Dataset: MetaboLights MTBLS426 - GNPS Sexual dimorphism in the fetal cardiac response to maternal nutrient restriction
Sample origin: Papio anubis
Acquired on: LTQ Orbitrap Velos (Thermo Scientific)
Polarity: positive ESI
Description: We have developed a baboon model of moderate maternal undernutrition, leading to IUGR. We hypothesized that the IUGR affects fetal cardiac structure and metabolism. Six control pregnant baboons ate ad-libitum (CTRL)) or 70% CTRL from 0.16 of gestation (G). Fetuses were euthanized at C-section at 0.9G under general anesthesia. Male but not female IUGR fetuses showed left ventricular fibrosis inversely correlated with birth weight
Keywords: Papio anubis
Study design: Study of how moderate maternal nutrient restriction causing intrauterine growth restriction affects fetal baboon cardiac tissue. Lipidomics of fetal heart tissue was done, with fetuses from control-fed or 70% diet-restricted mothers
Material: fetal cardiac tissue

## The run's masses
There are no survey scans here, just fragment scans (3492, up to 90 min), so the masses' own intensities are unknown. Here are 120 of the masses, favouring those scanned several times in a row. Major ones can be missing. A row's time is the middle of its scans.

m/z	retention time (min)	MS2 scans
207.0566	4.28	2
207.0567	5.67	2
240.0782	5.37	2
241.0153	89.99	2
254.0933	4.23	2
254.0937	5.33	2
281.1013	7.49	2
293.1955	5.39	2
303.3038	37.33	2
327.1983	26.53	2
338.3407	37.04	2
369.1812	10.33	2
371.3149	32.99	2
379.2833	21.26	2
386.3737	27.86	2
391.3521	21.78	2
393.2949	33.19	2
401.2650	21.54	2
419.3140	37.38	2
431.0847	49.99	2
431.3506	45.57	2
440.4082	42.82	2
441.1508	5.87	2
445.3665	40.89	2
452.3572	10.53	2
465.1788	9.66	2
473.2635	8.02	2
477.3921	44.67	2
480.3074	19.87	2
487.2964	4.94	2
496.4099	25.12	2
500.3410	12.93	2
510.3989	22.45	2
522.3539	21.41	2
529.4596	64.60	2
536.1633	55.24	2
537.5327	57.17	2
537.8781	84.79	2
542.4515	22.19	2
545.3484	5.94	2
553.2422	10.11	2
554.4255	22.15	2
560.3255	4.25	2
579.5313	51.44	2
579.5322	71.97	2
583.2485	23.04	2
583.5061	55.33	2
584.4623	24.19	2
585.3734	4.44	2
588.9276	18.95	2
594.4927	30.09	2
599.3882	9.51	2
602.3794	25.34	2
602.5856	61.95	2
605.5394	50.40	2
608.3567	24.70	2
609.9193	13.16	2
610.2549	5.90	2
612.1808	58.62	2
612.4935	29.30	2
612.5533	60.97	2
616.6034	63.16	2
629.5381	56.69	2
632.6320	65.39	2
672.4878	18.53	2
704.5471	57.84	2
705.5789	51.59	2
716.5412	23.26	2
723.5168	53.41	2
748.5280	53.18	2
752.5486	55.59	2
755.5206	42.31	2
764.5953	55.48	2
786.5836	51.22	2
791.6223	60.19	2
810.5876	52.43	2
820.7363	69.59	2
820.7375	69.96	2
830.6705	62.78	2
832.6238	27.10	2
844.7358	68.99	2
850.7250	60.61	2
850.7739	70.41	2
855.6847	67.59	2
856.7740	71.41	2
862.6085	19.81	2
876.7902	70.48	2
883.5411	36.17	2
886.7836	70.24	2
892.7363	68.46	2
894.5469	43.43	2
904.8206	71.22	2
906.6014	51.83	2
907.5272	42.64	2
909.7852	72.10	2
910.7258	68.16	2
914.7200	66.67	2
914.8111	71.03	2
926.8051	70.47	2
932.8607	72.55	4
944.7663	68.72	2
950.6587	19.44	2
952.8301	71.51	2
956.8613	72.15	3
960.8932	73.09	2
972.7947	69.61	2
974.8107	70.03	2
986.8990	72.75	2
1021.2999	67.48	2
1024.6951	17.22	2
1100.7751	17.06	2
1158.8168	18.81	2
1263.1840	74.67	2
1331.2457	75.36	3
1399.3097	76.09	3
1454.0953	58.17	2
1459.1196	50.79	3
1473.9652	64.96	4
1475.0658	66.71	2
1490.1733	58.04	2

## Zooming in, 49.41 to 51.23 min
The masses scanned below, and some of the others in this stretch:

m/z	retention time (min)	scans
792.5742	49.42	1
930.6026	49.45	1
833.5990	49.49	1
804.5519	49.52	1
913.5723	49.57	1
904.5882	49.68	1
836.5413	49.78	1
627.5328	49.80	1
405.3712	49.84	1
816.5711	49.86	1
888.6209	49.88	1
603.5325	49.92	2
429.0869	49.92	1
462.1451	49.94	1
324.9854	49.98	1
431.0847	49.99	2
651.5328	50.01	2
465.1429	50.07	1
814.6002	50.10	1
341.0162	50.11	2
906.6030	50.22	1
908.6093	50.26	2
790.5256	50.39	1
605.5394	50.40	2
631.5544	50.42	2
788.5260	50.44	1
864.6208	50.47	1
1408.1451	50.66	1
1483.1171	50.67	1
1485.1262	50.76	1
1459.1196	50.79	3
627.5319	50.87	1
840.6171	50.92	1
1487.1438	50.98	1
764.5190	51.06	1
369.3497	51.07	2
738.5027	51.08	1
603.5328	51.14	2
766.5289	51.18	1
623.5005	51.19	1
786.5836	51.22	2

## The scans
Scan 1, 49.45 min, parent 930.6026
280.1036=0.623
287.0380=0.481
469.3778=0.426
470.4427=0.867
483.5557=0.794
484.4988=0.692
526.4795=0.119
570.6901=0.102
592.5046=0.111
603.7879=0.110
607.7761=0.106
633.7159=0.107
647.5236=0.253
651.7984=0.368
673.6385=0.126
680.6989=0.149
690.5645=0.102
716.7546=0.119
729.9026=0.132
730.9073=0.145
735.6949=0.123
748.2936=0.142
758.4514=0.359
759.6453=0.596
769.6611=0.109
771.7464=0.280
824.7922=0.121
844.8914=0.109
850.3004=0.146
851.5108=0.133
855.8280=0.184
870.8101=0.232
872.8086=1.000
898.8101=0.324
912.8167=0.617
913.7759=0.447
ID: Ion formula probably C49H89NO13P+. Some main peaks are unassigned, so the spectrum may be mixed.

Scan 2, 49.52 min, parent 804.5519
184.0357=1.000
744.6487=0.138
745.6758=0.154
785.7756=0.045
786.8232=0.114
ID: Ion C46H79NO8P+, likely [M+H]+ of C46H78NO8P; structure open. Confidence 0.71. Likely class: Glycerophospholipids.
Assigned peaks:
184.0357 = C4H11NO5P+

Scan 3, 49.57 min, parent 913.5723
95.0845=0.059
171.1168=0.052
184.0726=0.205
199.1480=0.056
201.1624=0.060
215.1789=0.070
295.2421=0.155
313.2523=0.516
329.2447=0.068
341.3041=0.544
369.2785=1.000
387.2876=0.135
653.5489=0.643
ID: Ion C49H86O13P+, likely [M+H]+ of C49H85O13P; structure open. Confidence 0.97. Likely class: Glycerophospholipids.
Assigned peaks:
95.0845 = C7H11+
171.1168 = C13H15+
199.1480 = C15H19+
201.1624 = C15H21+
215.1789 = C16H23+
295.2421 = C22H31+
313.2523 = C22H33O+
341.3041 = C21H41O3+
369.2785 = C25H37O2+
387.2876 = C25H39O3+

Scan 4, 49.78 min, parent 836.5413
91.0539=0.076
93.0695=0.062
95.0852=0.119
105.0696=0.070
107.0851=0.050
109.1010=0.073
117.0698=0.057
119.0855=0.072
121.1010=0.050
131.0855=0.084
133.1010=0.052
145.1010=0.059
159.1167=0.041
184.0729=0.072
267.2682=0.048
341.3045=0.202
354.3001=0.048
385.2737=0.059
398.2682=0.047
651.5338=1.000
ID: [M+H]+ of PS 40:6, C46H78NO10P (rule-based lipid annotation). Only the total of carbons and double bonds is known.
Assigned peaks:
91.0539 = C7H7+
93.0695 = C7H9+
95.0852 = C7H11+
105.0696 = C8H9+
107.0851 = C8H11+
109.1010 = C8H13+
117.0698 = C9H9+
119.0855 = C9H11+
121.1010 = C9H13+
131.0855 = C10H11+
133.1010 = C10H13+
145.1010 = C11H13+
159.1167 = C12H15+
267.2682 = C18H35O+
341.3045 = C21H41O3+
354.3001 = C21H40NO3+
385.2737 = C25H37O3+

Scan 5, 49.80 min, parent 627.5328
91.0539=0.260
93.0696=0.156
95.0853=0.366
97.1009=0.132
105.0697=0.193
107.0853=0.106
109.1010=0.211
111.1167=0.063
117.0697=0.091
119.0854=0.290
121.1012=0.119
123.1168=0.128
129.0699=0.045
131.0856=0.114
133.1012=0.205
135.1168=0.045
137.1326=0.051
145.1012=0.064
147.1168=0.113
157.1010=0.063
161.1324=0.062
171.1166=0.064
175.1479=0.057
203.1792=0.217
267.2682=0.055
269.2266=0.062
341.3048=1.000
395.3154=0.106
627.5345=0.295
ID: Ion C41H71O4+, likely [M+H-H2O]+ of C41H72O5; structure open. Confidence 0.95. Likely class: Glycerolipids.
Assigned peaks:
91.0539 = C7H7+
93.0696 = C7H9+
95.0853 = C7H11+
97.1009 = C7H13+
105.0697 = C8H9+
107.0853 = C8H11+
109.1010 = C8H13+
111.1167 = C8H15+
117.0697 = C9H9+
119.0854 = C9H11+
121.1012 = C9H13+
123.1168 = C9H15+
129.0699 = C10H9+
131.0856 = C10H11+
133.1012 = C10H13+
135.1168 = C10H15+
137.1326 = C10H17+
145.1012 = C11H13+
147.1168 = C11H15+
157.1010 = C12H13+
161.1324 = C12H17+
171.1166 = C13H15+
175.1479 = C13H19+
203.1792 = C15H23+
267.2682 = C18H35O+
269.2266 = C20H29+
341.3048 = C21H41O3+
395.3154 = C24H43O4+
627.5345 = precursor

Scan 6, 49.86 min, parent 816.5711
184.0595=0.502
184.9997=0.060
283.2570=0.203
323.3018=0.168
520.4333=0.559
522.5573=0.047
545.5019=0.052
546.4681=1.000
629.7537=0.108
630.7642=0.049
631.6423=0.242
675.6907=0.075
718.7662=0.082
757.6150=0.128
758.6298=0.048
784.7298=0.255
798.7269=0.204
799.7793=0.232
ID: Ion formula probably C44H83NO10P+.

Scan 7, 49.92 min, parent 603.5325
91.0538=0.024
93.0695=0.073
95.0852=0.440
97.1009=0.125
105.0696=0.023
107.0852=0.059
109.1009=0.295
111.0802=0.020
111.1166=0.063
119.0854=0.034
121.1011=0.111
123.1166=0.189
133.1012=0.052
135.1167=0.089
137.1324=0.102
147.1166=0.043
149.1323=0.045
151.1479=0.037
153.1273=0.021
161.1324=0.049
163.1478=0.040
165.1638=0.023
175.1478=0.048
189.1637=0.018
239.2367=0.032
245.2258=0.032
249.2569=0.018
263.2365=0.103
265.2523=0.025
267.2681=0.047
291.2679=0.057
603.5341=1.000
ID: Ion C39H71O4+, likely [M+H-H2O]+ of C39H72O5; structure open. Confidence 0.92. Likely class: Glycerolipids.
Assigned peaks:
91.0538 = C7H7+
93.0695 = C7H9+
95.0852 = C7H11+
97.1009 = C7H13+
105.0696 = C8H9+
107.0852 = C8H11+
109.1009 = C8H13+
111.0802 = C7H11O+
111.1166 = C8H15+
119.0854 = C9H11+
121.1011 = C9H13+
123.1166 = C9H15+
133.1012 = C10H13+
135.1167 = C10H15+
137.1324 = C10H17+
147.1166 = C11H15+
149.1323 = C11H17+
151.1479 = C11H19+
153.1273 = C10H17O+
161.1324 = C12H17+
163.1478 = C12H19+
165.1638 = C12H21+
175.1478 = C13H19+
189.1637 = C14H21+
239.2367 = C16H31O+
245.2258 = C18H29+
249.2569 = C18H33+
263.2365 = C18H31O+
265.2523 = C18H33O+
267.2681 = C18H35O+
291.2679 = C20H35O+
603.5341 = precursor

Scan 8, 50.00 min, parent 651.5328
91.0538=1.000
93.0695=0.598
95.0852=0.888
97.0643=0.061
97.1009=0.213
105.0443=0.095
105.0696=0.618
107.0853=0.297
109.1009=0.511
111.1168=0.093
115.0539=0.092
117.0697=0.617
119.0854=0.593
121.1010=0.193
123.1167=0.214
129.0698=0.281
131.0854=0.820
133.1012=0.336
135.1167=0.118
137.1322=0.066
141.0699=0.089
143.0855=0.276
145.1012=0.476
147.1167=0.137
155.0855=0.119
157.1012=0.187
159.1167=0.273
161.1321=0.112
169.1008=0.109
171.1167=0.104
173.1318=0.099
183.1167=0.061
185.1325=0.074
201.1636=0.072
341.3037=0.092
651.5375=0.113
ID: Ion C43H71O4+, likely [M+H-H2O]+ of C43H72O5; structure open. Confidence 0.95. Likely class: Glycerolipids.
Assigned peaks:
91.0538 = C7H7+
93.0695 = C7H9+
95.0852 = C7H11+
97.0643 = C6H9O+
97.1009 = C7H13+
105.0696 = C8H9+
107.0853 = C8H11+
109.1009 = C8H13+
111.1168 = C8H15+
115.0539 = C9H7+
117.0697 = C9H9+
119.0854 = C9H11+
121.1010 = C9H13+
123.1167 = C9H15+
129.0698 = C10H9+
131.0854 = C10H11+
133.1012 = C10H13+
135.1167 = C10H15+
137.1322 = C10H17+
141.0699 = C11H9+
143.0855 = C11H11+
145.1012 = C11H13+
147.1167 = C11H15+
155.0855 = C12H11+
157.1012 = C12H13+
159.1167 = C12H15+
161.1321 = C12H17+
169.1008 = C13H13+
171.1167 = C13H15+
173.1318 = C13H17+
183.1167 = C14H15+
185.1325 = C14H17+
201.1636 = C15H21+
341.3037 = C21H41O3+
651.5375 = precursor

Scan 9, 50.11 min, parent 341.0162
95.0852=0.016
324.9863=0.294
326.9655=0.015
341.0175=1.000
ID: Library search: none. Tentative formulas, best first: C10H13O11S+ 0.43; C14H14ClN2O2S2+ 0.22. Low-mass fragments fit 95.0852 C7H11+.

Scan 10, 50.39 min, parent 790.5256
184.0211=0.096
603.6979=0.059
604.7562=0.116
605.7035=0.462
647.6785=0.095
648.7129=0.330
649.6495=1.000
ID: Ion formula probably C45H75NO8P+. The selected precursor is its M+2 isotope peak.

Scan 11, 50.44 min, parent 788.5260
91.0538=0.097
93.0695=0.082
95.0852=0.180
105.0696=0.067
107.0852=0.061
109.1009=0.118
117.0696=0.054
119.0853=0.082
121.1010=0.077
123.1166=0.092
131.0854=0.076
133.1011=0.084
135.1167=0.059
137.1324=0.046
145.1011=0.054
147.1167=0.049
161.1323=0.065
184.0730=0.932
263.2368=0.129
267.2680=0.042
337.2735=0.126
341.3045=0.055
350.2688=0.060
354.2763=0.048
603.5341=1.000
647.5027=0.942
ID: Ion formula C45H75NO8P+; adduct and structure open. Confidence 1.00. Likely class: Glycerophospholipids.
Assigned peaks:
91.0538 = C7H7+
93.0695 = C7H9+
95.0852 = C7H11+
105.0696 = C8H9+
107.0852 = C8H11+
109.1009 = C8H13+
117.0696 = C9H9+
119.0853 = C9H11+
121.1010 = C9H13+
123.1166 = C9H15+
131.0854 = C10H11+
133.1011 = C10H13+
135.1167 = C10H15+
137.1324 = C10H17+
145.1011 = C11H13+
147.1167 = C11H15+
161.1323 = C12H17+
184.0730 = C5H15NO4P+
263.2368 = C18H31O+
267.2680 = C18H35O+
337.2735 = C21H37O3+
341.3045 = C21H41O3+
350.2688 = C21H36NO3+
603.5341 = C39H71O4+
647.5027 = C43H67O4+

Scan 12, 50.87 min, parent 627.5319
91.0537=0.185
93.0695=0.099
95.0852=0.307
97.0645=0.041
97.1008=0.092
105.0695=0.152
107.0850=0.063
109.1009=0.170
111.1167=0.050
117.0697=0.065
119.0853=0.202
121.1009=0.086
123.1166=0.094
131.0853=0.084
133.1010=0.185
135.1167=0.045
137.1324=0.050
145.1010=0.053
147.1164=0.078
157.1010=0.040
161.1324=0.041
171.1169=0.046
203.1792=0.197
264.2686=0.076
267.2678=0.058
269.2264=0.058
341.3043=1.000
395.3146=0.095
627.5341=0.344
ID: Ion C41H71O4+, likely [M+H-H2O]+ of C41H72O5; structure open. Confidence 0.95. Likely class: Glycerolipids.
Assigned peaks:
91.0537 = C7H7+
93.0695 = C7H9+
95.0852 = C7H11+
97.0645 = C6H9O+
97.1008 = C7H13+
105.0695 = C8H9+
107.0850 = C8H11+
109.1009 = C8H13+
111.1167 = C8H15+
117.0697 = C9H9+
119.0853 = C9H11+
121.1009 = C9H13+
123.1166 = C9H15+
131.0853 = C10H11+
133.1010 = C10H13+
135.1167 = C10H15+
137.1324 = C10H17+
145.1010 = C11H13+
147.1164 = C11H15+
157.1010 = C12H13+
161.1324 = C12H17+
171.1169 = C13H15+
203.1792 = C15H23+
267.2678 = C18H35O+
269.2264 = C20H29+
341.3043 = C21H41O3+
395.3146 = C24H43O4+
627.5341 = precursor

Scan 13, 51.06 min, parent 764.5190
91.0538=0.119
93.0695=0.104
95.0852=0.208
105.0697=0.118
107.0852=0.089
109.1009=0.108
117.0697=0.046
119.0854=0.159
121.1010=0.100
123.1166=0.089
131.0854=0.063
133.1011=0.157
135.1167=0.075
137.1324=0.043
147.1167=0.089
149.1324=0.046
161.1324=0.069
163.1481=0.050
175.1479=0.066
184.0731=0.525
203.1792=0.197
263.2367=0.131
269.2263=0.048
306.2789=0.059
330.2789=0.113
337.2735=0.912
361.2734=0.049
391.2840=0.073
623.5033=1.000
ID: Ion formula C43H75NO8P+; adduct and structure open. Confidence 1.00. Likely class: Glycerophospholipids.
Assigned peaks:
91.0538 = C7H7+
93.0695 = C7H9+
95.0852 = C7H11+
105.0697 = C8H9+
107.0852 = C8H11+
109.1009 = C8H13+
117.0697 = C9H9+
119.0854 = C9H11+
121.1010 = C9H13+
123.1166 = C9H15+
131.0854 = C10H11+
133.1011 = C10H13+
135.1167 = C10H15+
137.1324 = C10H17+
147.1167 = C11H15+
149.1324 = C11H17+
161.1324 = C12H17+
163.1481 = C12H19+
175.1479 = C13H19+
184.0731 = C5H15NO4P+
203.1792 = C15H23+
263.2367 = C18H31O+
269.2263 = C20H29+
306.2789 = C20H36NO+
330.2789 = C22H36NO+
337.2735 = C21H37O3+
361.2734 = C23H37O3+
391.2840 = C24H39O4+
623.5033 = C41H67O4+

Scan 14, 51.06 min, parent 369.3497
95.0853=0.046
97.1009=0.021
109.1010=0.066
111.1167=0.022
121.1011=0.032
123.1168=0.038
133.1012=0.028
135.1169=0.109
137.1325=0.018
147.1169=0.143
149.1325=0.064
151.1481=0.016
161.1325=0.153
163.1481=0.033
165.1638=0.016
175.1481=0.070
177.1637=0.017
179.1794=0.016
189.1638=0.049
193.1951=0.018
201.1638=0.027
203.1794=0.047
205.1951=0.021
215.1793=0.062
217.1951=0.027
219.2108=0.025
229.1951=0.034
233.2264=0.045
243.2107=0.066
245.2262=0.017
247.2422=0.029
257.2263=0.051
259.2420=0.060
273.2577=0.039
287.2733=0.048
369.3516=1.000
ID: Ion formula C27H45+; adduct and structure open. Confidence 1.00. Likely class: Steroids and steroid derivatives.
Assigned peaks:
95.0853 = C7H11+
97.1009 = C7H13+
109.1010 = C8H13+
111.1167 = C8H15+
121.1011 = C9H13+
123.1168 = C9H15+
133.1012 = C10H13+
135.1169 = C10H15+
137.1325 = C10H17+
147.1169 = C11H15+
149.1325 = C11H17+
151.1481 = C11H19+
161.1325 = C12H17+
163.1481 = C12H19+
165.1638 = C12H21+
175.1481 = C13H19+
177.1637 = C13H21+
179.1794 = C13H23+
189.1638 = C14H21+
193.1951 = C14H25+
201.1638 = C15H21+
203.1794 = C15H23+
205.1951 = C15H25+
215.1793 = C16H23+
217.1951 = C16H25+
219.2108 = C16H27+
229.1951 = C17H25+
233.2264 = C17H29+
243.2107 = C18H27+
245.2262 = C18H29+
247.2422 = C18H31+
257.2263 = C19H29+
259.2420 = C19H31+
273.2577 = C20H33+ loss of C7H12
287.2733 = C21H35+ loss of C6H10
369.3516 = precursor

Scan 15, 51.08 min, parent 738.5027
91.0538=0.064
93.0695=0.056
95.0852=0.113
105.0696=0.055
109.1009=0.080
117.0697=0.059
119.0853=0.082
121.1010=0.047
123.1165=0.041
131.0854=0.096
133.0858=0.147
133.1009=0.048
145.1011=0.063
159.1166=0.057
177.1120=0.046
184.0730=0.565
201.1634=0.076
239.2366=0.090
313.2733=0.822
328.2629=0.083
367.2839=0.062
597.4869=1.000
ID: Ion formula C41H73NO8P+; adduct and structure open. Confidence 1.00. Likely class: Glycerophospholipids.
Assigned peaks:
91.0538 = C7H7+
93.0695 = C7H9+
95.0852 = C7H11+
105.0696 = C8H9+
109.1009 = C8H13+
117.0697 = C9H9+
119.0853 = C9H11+
121.1010 = C9H13+
123.1165 = C9H15+
131.0854 = C10H11+
133.1009 = C10H13+
145.1011 = C11H13+
159.1166 = C12H15+
184.0730 = C5H15NO4P+
201.1634 = C15H21+
239.2366 = C16H31O+
313.2733 = C19H37O3+
328.2629 = C22H34NO+
367.2839 = C22H39O4+
597.4869 = C39H65O4+

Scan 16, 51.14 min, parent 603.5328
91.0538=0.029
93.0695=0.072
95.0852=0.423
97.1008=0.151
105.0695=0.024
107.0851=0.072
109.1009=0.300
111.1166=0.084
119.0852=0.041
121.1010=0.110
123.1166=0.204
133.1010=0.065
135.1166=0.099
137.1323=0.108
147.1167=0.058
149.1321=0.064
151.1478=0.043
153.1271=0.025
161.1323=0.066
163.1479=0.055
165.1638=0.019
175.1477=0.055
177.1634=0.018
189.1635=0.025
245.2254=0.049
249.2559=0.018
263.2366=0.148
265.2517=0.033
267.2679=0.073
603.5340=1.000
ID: Ion C39H71O4+, likely [M+H-H2O]+ of C39H72O5; structure open. Confidence 0.92. Likely class: Glycerolipids.
Assigned peaks:
91.0538 = C7H7+
93.0695 = C7H9+
95.0852 = C7H11+
97.1008 = C7H13+
105.0695 = C8H9+
107.0851 = C8H11+
109.1009 = C8H13+
111.1166 = C8H15+
119.0852 = C9H11+
121.1010 = C9H13+
123.1166 = C9H15+
133.1010 = C10H13+
135.1166 = C10H15+
137.1323 = C10H17+
147.1167 = C11H15+
149.1321 = C11H17+
151.1478 = C11H19+
153.1271 = C10H17O+
161.1323 = C12H17+
163.1479 = C12H19+
165.1638 = C12H21+
175.1477 = C13H19+
177.1634 = C13H21+
189.1635 = C14H21+
245.2254 = C18H29+
249.2559 = C18H33+
263.2366 = C18H31O+
265.2517 = C18H33O+
267.2679 = C18H35O+
603.5340 = precursor

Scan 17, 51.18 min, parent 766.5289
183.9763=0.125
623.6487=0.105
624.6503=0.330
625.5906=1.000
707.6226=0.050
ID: Ion formula probably C43H75NO8P+. The selected precursor is its M+2 isotope peak.

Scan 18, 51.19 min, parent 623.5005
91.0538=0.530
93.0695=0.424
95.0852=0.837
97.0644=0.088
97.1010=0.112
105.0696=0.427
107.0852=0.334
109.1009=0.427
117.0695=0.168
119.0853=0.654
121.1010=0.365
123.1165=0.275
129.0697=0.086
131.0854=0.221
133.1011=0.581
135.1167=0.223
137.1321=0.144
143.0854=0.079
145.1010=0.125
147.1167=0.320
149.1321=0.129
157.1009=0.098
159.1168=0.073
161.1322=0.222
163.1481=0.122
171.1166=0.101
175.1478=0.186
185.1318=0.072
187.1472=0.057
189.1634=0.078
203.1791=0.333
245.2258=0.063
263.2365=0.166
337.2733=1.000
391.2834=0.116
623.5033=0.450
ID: Ion C41H67O4+, likely [M+H-H2O]+ of C41H68O5; structure open. Confidence 0.93. Likely class: Glycerolipids.
Assigned peaks:
91.0538 = C7H7+
93.0695 = C7H9+
95.0852 = C7H11+
97.0644 = C6H9O+
97.1010 = C7H13+
105.0696 = C8H9+
107.0852 = C8H11+
109.1009 = C8H13+
117.0695 = C9H9+
119.0853 = C9H11+
121.1010 = C9H13+
123.1165 = C9H15+
129.0697 = C10H9+
131.0854 = C10H11+
133.1011 = C10H13+
135.1167 = C10H15+
137.1321 = C10H17+
143.0854 = C11H11+
145.1010 = C11H13+
147.1167 = C11H15+
149.1321 = C11H17+
157.1009 = C12H13+
159.1168 = C12H15+
161.1322 = C12H17+
163.1481 = C12H19+
171.1166 = C13H15+
175.1478 = C13H19+
185.1318 = C14H17+
187.1472 = C14H19+
189.1634 = C14H21+
203.1791 = C15H23+
245.2258 = C18H29+
263.2365 = C18H31O+
337.2733 = C21H37O3+
391.2834 = C24H39O4+
623.5033 = precursor

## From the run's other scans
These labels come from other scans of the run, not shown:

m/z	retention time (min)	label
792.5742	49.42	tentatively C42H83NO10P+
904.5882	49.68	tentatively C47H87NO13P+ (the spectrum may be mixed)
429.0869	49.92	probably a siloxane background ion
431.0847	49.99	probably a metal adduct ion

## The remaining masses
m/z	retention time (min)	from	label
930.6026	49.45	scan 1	tentatively C49H89NO13P+ (the spectrum may be mixed)
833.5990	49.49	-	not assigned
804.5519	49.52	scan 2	probably C46H78NO8P [M+H]+
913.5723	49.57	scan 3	probably C49H85O13P [M+H]+
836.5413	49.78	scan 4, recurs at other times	PS 40:6, C46H78NO10P [M+H]+ (perhaps background, or a peak's tail)
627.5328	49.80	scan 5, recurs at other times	probably C41H72O5 [M+H-H2O]+ (perhaps background, or a peak's tail)
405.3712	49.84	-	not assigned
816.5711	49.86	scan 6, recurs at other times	tentatively C44H83NO10P+ (perhaps background, or a peak's tail)
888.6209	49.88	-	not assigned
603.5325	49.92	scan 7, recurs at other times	probably C39H72O5 [M+H-H2O]+ (perhaps background, or a peak's tail)
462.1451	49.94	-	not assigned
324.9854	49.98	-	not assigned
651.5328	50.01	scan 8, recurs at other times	probably C43H72O5 [M+H-H2O]+ (perhaps background, or a peak's tail)
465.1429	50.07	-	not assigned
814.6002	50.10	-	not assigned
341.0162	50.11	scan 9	not assigned
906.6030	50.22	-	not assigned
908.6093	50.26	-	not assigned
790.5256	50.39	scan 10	perhaps an isotope peak of C45H75NO8P+
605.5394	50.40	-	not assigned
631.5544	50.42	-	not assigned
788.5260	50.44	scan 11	C45H75NO8P+
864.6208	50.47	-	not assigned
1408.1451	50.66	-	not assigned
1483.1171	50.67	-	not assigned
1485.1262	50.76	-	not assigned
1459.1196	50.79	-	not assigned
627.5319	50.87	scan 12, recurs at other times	probably C41H72O5 [M+H-H2O]+ (perhaps background, or a peak's tail)
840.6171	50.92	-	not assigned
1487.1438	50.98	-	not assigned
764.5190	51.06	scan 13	C43H75NO8P+
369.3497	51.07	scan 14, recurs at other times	C27H45+ (perhaps background, or a peak's tail)
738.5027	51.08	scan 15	C41H73NO8P+
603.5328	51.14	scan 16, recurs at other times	probably C39H72O5 [M+H-H2O]+ (perhaps background, or a peak's tail)
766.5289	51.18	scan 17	perhaps an isotope peak of C43H75NO8P+
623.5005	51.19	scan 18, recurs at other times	probably C41H68O5 [M+H-H2O]+ (perhaps background, or a peak's tail)
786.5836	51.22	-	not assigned